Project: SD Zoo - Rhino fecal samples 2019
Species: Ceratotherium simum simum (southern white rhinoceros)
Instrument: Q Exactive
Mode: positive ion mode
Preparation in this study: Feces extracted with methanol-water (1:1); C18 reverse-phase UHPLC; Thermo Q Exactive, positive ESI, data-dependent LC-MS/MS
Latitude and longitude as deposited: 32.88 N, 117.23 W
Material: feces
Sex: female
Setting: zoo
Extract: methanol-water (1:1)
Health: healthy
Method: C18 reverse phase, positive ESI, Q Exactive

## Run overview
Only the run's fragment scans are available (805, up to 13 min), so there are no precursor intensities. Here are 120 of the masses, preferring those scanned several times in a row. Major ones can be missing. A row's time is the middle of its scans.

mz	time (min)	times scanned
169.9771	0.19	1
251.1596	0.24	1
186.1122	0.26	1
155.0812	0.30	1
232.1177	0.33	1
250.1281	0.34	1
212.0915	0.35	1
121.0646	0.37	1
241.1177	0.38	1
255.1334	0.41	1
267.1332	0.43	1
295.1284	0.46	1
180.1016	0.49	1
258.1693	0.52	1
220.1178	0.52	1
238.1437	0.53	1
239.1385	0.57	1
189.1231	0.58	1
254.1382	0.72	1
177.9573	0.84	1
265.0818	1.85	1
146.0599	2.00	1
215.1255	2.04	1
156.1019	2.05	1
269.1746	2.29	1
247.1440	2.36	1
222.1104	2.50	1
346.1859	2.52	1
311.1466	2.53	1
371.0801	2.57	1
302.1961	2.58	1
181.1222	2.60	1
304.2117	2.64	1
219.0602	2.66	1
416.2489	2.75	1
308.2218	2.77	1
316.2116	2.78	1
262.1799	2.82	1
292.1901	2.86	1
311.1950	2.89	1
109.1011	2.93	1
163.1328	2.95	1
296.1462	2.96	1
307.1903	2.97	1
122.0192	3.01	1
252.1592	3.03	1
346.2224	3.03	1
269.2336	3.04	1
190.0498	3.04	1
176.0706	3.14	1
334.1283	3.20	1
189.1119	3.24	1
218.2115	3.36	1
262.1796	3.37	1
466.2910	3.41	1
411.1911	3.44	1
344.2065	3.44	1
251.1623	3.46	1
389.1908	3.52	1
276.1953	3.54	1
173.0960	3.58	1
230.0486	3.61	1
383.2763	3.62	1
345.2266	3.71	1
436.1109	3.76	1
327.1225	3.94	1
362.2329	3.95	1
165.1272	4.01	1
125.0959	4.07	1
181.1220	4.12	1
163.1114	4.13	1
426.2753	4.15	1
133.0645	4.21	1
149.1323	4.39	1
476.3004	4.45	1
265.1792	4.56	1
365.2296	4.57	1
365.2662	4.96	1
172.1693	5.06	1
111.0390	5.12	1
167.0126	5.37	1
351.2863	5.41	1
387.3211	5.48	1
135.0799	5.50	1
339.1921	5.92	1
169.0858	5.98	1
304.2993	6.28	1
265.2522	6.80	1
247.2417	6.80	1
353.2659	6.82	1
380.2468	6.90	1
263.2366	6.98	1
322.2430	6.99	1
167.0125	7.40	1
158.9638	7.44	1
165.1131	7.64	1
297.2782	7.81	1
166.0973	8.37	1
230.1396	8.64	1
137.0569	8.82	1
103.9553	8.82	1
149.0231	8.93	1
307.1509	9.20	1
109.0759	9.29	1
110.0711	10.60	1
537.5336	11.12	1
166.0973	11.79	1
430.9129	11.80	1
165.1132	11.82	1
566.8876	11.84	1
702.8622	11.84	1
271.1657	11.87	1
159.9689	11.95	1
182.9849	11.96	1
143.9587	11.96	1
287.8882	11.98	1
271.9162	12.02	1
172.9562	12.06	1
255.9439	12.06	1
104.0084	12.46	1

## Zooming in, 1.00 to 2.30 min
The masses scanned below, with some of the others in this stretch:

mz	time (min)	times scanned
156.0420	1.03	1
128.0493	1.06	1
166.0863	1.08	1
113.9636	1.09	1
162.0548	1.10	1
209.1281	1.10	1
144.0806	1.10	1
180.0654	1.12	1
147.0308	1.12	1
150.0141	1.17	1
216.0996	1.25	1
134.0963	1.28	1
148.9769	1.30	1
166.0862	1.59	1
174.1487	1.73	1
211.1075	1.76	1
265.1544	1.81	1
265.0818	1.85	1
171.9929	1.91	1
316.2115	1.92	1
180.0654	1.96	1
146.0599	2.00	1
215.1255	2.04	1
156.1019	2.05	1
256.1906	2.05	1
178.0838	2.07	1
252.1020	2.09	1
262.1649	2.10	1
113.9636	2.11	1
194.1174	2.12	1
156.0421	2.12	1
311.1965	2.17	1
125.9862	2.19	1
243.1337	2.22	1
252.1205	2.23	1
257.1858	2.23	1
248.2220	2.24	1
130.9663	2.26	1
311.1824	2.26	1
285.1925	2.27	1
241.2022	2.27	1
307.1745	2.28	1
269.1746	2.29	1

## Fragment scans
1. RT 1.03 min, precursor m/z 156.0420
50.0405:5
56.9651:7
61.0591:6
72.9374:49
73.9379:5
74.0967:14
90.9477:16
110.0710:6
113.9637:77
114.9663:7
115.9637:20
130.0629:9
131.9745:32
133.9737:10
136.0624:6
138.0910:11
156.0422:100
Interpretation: Best ion formula, uncertain: C8H7NNaO+. This ion alone may not settle the call. Some main peaks are unassigned, so the spectrum may be mixed.

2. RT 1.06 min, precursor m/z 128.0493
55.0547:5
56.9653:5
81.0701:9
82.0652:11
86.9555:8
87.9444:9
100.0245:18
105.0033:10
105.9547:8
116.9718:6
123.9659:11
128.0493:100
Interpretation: Best ion formula, uncertain: C9H6N+. This ion alone may not settle the call.

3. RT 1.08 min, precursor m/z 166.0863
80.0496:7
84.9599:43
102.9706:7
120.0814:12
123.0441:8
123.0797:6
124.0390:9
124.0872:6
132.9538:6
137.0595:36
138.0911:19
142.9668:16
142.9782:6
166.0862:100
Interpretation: The ion is C9H12NO2+. Estimated probability 0.98.
Structure candidates for C9H11NO2 [M+H]+, most likely first: 23% Norsalsolinol, Oc1cc2c(cc1O)CNCC2 | 5% 5-propan-2-ylpyridine-2-carboxylic acid, CC(C)c1ccc(C(=O)O)nc1 | 72% other
Peak formulas, by exact mass: 80.0496 C5H6N+ loss of C4H6O2 | 120.0814 C8H10N+ loss of CH2O2 | 123.0441 C7H7O2+ loss of C2H5N | 123.0797 C8H11O+ loss of HNCO | 124.0390 C6H6NO2+ loss of C3H6 | 137.0595 C8H9O2+ loss of CH3N | 138.0911 C8H12NO+ loss of CO | 166.0862 C9H12NO2+ (precursor)

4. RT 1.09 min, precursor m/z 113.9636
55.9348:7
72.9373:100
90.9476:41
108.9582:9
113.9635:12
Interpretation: Reads as iron adduct ion (FeC2H4NO+). Estimated probability 0.97.

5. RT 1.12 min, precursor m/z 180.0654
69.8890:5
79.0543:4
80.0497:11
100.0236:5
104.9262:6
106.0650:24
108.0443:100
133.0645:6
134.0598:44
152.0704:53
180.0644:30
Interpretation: The ion is C9H10NO3+. Estimated probability 1.00.
Structure candidates, most likely first: 17% 2-[2-formyl-5-(hydroxymethyl)pyrrol-1-yl]propanoic acid, CC(C(=O)O)n1c(C=O)ccc1CO as [M+H-H2O]+ (in silico) | 4% CC1C(=O)OCc2ccc(C=O)n21 as [M+H]+ | 79% other
Peak formulas, by exact mass: 79.0543 C6H7+ loss of C3H3NO3 | 80.0497 C5H6N+ loss of C4H4O3 | 106.0650 C7H8N+ loss of C2H2O3 | 108.0443 C6H6NO+ loss of C3H4O2 | 134.0598 C8H8NO+ loss of CH2O2 | 152.0704 C8H10NO2+ loss of CO | 180.0644 C9H10NO3+ (precursor)

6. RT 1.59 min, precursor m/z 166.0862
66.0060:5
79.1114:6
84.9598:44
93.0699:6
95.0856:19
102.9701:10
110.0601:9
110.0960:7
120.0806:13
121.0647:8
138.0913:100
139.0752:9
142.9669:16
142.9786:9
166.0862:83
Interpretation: The ion is C9H12NO2+. Estimated probability 0.99.
Peak formulas, by exact mass: 93.0699 C7H9+ loss of C2H3NO2 | 95.0856 C7H11+ loss of C2HNO2 | 110.0601 C6H8NO+ loss of C3H4O | 110.0960 C7H12N+ loss of C2O2 | 120.0806 C8H10N+ loss of CH2O2 | 121.0647 C8H9O+ loss of CH3NO | 138.0913 C8H12NO+ loss of CO | 139.0752 C8H11O2+ loss of HCN | 166.0862 C9H12NO2+ (precursor)

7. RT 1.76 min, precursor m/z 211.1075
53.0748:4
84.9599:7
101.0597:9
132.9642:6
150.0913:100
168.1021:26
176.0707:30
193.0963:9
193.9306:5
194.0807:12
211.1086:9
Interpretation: C10H15N2O3+; most likely C10H14N2O3 as [M+H]+. No structure assigned. Estimated probability 0.96.
Structure candidates for C10H14N2O3 [M+H]+, most likely first: 10% NC(=O)c1ccn(CCCCC(=O)O)c1 (in silico) | 90% other
Peak formulas, by exact mass: 101.0597 C5H9O2+ loss of C5H6N2O | 150.0913 C9H12NO+ loss of CH3NO2 | 168.1021 C9H14NO2+ loss of HNCO | 176.0707 C10H10NO2+ loss of H2O + NH3 | 193.0963 C10H13N2O2+ loss of H2O | 194.0807 C10H12NO3+ loss of NH3 | 211.1086 C10H15N2O3+ (precursor)

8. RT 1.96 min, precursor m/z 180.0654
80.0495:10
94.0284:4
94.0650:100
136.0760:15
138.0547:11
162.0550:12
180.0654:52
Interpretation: C9H9NO3, seen as [M+H]+; assigned to 4-Acetamidobenzoic acid, CC(=O)Nc1ccc(C(=O)O)cc1. Estimated probability 0.90. Likely class: Benzene and substituted derivatives.
Structure candidates for C9H9NO3 [M+H]+, most likely first: 90% 4-Acetamidobenzoic acid, CC(=O)Nc1ccc(C(=O)O)cc1 | 10% other
Peak formulas, by exact mass: 80.0495 C5H6N+ loss of C4H4O3 | 94.0284 C5H4NO+ loss of C4H6O2 | 94.0650 C6H8N+ loss of C3H2O3 | 136.0760 C8H10NO+ loss of CO2 | 138.0547 C7H8NO2+ loss of C2H2O | 162.0550 C9H8NO2+ loss of H2O | 180.0654 C9H10NO3+ (precursor)

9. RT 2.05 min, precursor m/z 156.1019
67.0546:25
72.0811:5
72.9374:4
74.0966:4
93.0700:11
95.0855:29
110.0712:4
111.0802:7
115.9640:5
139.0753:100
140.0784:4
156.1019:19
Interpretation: The ion is C8H14NO2+. Estimated probability 0.99.
Peak formulas, by exact mass: 67.0546 C5H7+ loss of C3H7NO2 | 72.0811 C4H10N+ loss of C4H4O2 | 74.0966 C4H12N+ loss of C4H2O2 | 93.0700 C7H9+ loss of CH5NO2 | 95.0855 C7H11+ loss of CH3NO2 | 111.0802 C7H11O+ loss of CH3NO | 139.0753 C8H11O2+ loss of NH3 | 156.1019 C8H14NO2+ (precursor)

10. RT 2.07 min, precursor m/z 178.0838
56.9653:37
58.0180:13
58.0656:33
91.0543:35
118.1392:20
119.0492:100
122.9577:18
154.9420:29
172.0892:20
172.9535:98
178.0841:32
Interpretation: Best ion formula, uncertain: C8H13NNaO2+.

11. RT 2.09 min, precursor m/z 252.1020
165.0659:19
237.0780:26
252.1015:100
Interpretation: Best ion formula, uncertain: C16H14NO2+. A better scan would help confirm this. Estimated probability 0.77.
Peak formulas, by exact mass: 237.0780 C15H11NO2+• | 252.1015 C16H14NO2+ (precursor)

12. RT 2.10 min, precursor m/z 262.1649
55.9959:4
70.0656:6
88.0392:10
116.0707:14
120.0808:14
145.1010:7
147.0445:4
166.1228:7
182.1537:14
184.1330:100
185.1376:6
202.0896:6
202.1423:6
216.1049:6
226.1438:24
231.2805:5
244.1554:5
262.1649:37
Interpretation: C12H24NO5+; most likely C12H23NO5 as [M+H]+. No structure assigned. Estimated probability 0.98.
Peak formulas, by exact mass: 70.0656 C4H8N+ loss of C8H16O5 | 88.0392 C3H6NO2+ loss of C9H18O3 | 116.0707 C5H10NO2+ loss of C7H14O3 | 120.0808 C8H10N+ | 145.1010 C11H13+ | 166.1228 C10H16NO+ | 182.1537 C11H20NO+ loss of CH4O4 | 184.1330 C10H18NO2+ loss of C2H6O3 | 226.1438 C12H20NO3+ loss of 2 H2O | 262.1649 C12H24NO5+ (precursor)

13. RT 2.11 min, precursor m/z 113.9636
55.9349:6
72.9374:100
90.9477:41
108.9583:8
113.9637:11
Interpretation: Reads as inorganic or metal-containing ion. Estimated probability 0.80.

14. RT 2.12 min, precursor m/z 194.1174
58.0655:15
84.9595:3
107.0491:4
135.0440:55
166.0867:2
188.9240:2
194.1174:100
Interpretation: [M]+ of C11H16NO2; best candidate, uncertain: (4-carboxyphenyl)methyl-trimethylazanium, C[N+](C)(C)Cc1ccc(C(=O)O)cc1. Estimated probability 0.57.
Structure candidates for C11H16NO2 [M]+, most likely first: 57% (4-carboxyphenyl)methyl-trimethylazanium, C[N+](C)(C)Cc1ccc(C(=O)O)cc1 | 6% (3-carboxyphenyl)methyl-trimethylazanium, C[N+](C)(C)Cc1cccc(C(=O)O)c1 | 37% other
Peak formulas, by exact mass: 58.0655 C3H8N+ loss of C8H8O2 | 107.0491 C7H7O+ loss of C4H9NO | 135.0440 C8H7O2+ loss of C3H9N | 194.1174 C11H16NO2+ (precursor)

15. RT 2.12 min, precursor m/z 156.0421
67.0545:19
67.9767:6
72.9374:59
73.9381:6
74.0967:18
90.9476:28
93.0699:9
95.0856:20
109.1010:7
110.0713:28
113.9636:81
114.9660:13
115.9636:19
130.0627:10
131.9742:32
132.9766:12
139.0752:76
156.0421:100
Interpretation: Unknown.

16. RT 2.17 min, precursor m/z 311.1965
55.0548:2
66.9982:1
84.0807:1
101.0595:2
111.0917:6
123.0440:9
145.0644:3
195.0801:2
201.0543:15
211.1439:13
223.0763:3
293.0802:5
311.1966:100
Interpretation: Best ion formula, uncertain: C16H27N2O4+. This ion alone may not settle the call. Estimated probability 0.63.
Peak formulas, by exact mass: 55.0548 C4H7+ | 84.0807 C5H10N+ | 101.0595 C5H9O2+ | 111.0917 C6H11N2+ | 123.0440 C7H7O2+ loss of C9H20N2O2 | 145.0644 C10H9O+ | 211.1439 C11H19N2O2+ loss of C5H8O2 | 311.1966 C16H27N2O4+ (precursor)

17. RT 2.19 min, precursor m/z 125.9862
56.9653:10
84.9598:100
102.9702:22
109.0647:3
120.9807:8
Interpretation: Reads as calcium adduct ion (CaC3H4NO2+). Estimated probability 0.65.

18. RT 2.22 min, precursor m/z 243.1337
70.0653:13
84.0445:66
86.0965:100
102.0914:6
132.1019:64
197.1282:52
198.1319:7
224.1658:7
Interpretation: The ion is C11H19N2O4+. Estimated probability 1.00. Likely class: Carboxylic acids and derivatives.
Peak formulas, by exact mass: 70.0653 C4H8N+ loss of C7H11NO4 | 84.0445 C4H6NO+ loss of C7H13NO3 | 86.0965 C5H12N+ loss of C6H7NO4 | 102.0914 C5H12NO+ loss of C6H7NO3 | 132.1019 C6H14NO2+ loss of C5H5NO2 | 197.1282 C10H17N2O2+ loss of CH2O2

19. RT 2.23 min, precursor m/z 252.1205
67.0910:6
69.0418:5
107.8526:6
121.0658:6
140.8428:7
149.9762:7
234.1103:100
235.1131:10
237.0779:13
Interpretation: Best ion formula, uncertain: C11H19NNaO4+. Estimated probability 0.71.
Peak formulas, by exact mass: 234.1103 C11H17NNaO3+ loss of H2O

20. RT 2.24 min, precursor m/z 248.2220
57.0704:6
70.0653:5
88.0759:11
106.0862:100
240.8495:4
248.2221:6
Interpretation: C13H30NO3+; most likely C13H29NO3 as [M+H]+. No structure assigned. Estimated probability 0.82. Likely class: Organonitrogen compounds.
Peak formulas, by exact mass: 57.0704 C4H9+ loss of C9H21NO3 | 70.0653 C4H8N+ | 88.0759 C4H10NO+ loss of C9H20O2 | 106.0862 C4H12NO2+ loss of C9H18O | 248.2221 C13H30NO3+ (precursor)

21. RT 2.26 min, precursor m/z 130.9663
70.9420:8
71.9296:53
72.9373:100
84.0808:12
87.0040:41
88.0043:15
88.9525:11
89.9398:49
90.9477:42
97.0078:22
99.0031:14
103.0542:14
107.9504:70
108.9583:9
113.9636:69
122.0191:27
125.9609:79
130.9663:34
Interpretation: Reads as iron adduct ion (FeC2H5NO2+). Estimated probability 0.97.

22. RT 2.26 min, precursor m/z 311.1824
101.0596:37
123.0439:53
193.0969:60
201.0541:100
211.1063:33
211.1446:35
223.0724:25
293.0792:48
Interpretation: By mass alone: 101.0596 C5H9O2+.

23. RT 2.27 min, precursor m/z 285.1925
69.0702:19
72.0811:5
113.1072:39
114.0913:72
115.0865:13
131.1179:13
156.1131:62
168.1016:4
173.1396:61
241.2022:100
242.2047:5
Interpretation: Neutral losses: CO2 to 241.2022. By mass alone: 173.1396 C7H17N4O+, 156.1131 C7H14N3O+, 131.1179 C6H15N2O+, 115.0865 C5H11N2O+, 114.0913 C6H12NO+, 113.1072 C6H13N2+, 72.0811 C4H10N+, 69.0702 C5H9+. Tentative formulas, best first: C13H25N4O3+ 0.08.

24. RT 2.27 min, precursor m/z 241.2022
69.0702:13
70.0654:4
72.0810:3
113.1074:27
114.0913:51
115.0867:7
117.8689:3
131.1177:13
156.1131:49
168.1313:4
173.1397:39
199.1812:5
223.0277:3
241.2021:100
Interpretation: C12H25N4O+; most likely C12H24N4O as [M+H]+. No structure assigned. Estimated probability 0.98.
Structure candidates for C12H24N4O [M+H]+, most likely first: 29% CC(=O)NCCCCNC(N)=NCC=C(C)C | 24% CC(=O)NCCCCN(CC=C(C)C)C(=N)N | 47% other
Peak formulas, by exact mass: 69.0702 C5H9+ loss of C7H16N4O | 70.0654 C4H8N+ loss of C8H17N3O | 72.0810 C4H10N+ loss of C8H15N3O | 113.1074 C6H13N2+ loss of C6H12N2O | 114.0913 C6H12NO+ loss of C6H13N3 | 115.0867 C5H11N2O+ loss of C7H14N2 | 131.1177 C6H15N2O+ loss of C6H10N2 | 156.1131 C7H14N3O+ loss of C5H11N | 173.1397 C7H17N4O+ loss of C5H8 | 199.1812 C11H23N2O+ loss of CH2N2 | 241.2021 C12H25N4O+ (precursor)

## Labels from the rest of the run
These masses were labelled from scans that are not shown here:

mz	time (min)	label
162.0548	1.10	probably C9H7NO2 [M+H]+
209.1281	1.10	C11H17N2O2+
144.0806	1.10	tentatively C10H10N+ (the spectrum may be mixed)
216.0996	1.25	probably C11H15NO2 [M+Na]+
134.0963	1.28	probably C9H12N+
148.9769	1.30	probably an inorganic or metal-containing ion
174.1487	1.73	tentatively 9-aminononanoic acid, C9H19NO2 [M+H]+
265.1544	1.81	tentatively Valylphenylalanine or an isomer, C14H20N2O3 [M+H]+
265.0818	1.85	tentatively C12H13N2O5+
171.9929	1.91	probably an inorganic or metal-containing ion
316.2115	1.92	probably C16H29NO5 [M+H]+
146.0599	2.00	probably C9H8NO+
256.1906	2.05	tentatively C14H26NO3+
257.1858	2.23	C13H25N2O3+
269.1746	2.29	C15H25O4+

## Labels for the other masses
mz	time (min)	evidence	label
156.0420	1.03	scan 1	tentatively C8H7NNaO+ (the spectrum may be mixed)
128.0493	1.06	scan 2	tentatively C9H6N+
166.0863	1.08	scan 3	C9H12NO2+
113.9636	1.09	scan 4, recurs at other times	probably an iron adduct ion (perhaps background, or a peak's tail)
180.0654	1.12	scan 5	C9H10NO3+
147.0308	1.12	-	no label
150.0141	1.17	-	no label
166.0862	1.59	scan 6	C9H12NO2+
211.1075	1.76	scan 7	probably C10H14N2O3 [M+H]+
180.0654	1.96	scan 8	4-Acetamidobenzoic acid, C9H9NO3 [M+H]+
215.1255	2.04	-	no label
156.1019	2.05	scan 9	C8H14NO2+
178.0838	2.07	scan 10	tentatively C8H13NNaO2+
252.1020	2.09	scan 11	tentatively C16H14NO2+
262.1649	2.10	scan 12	probably C12H23NO5 [M+H]+
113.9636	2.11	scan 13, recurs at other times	probably an inorganic or metal-containing ion (perhaps background, or a peak's tail)
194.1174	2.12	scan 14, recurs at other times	tentatively (4-carboxyphenyl)methyl-trimethylazanium, C11H16NO2 [M]+, usually a lab contaminant (perhaps background, or a peak's tail)
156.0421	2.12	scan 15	no label
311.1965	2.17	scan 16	tentatively C16H27N2O4+
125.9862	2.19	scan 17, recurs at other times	probably a calcium adduct ion (perhaps background, or a peak's tail)
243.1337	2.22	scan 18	C11H19N2O4+
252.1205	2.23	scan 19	tentatively C11H19NNaO4+
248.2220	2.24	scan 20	probably C13H29NO3 [M+H]+
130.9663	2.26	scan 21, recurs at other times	probably an iron adduct ion (perhaps background, or a peak's tail)
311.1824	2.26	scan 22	no label
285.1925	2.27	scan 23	no label
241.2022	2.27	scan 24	probably C12H24N4O [M+H]+
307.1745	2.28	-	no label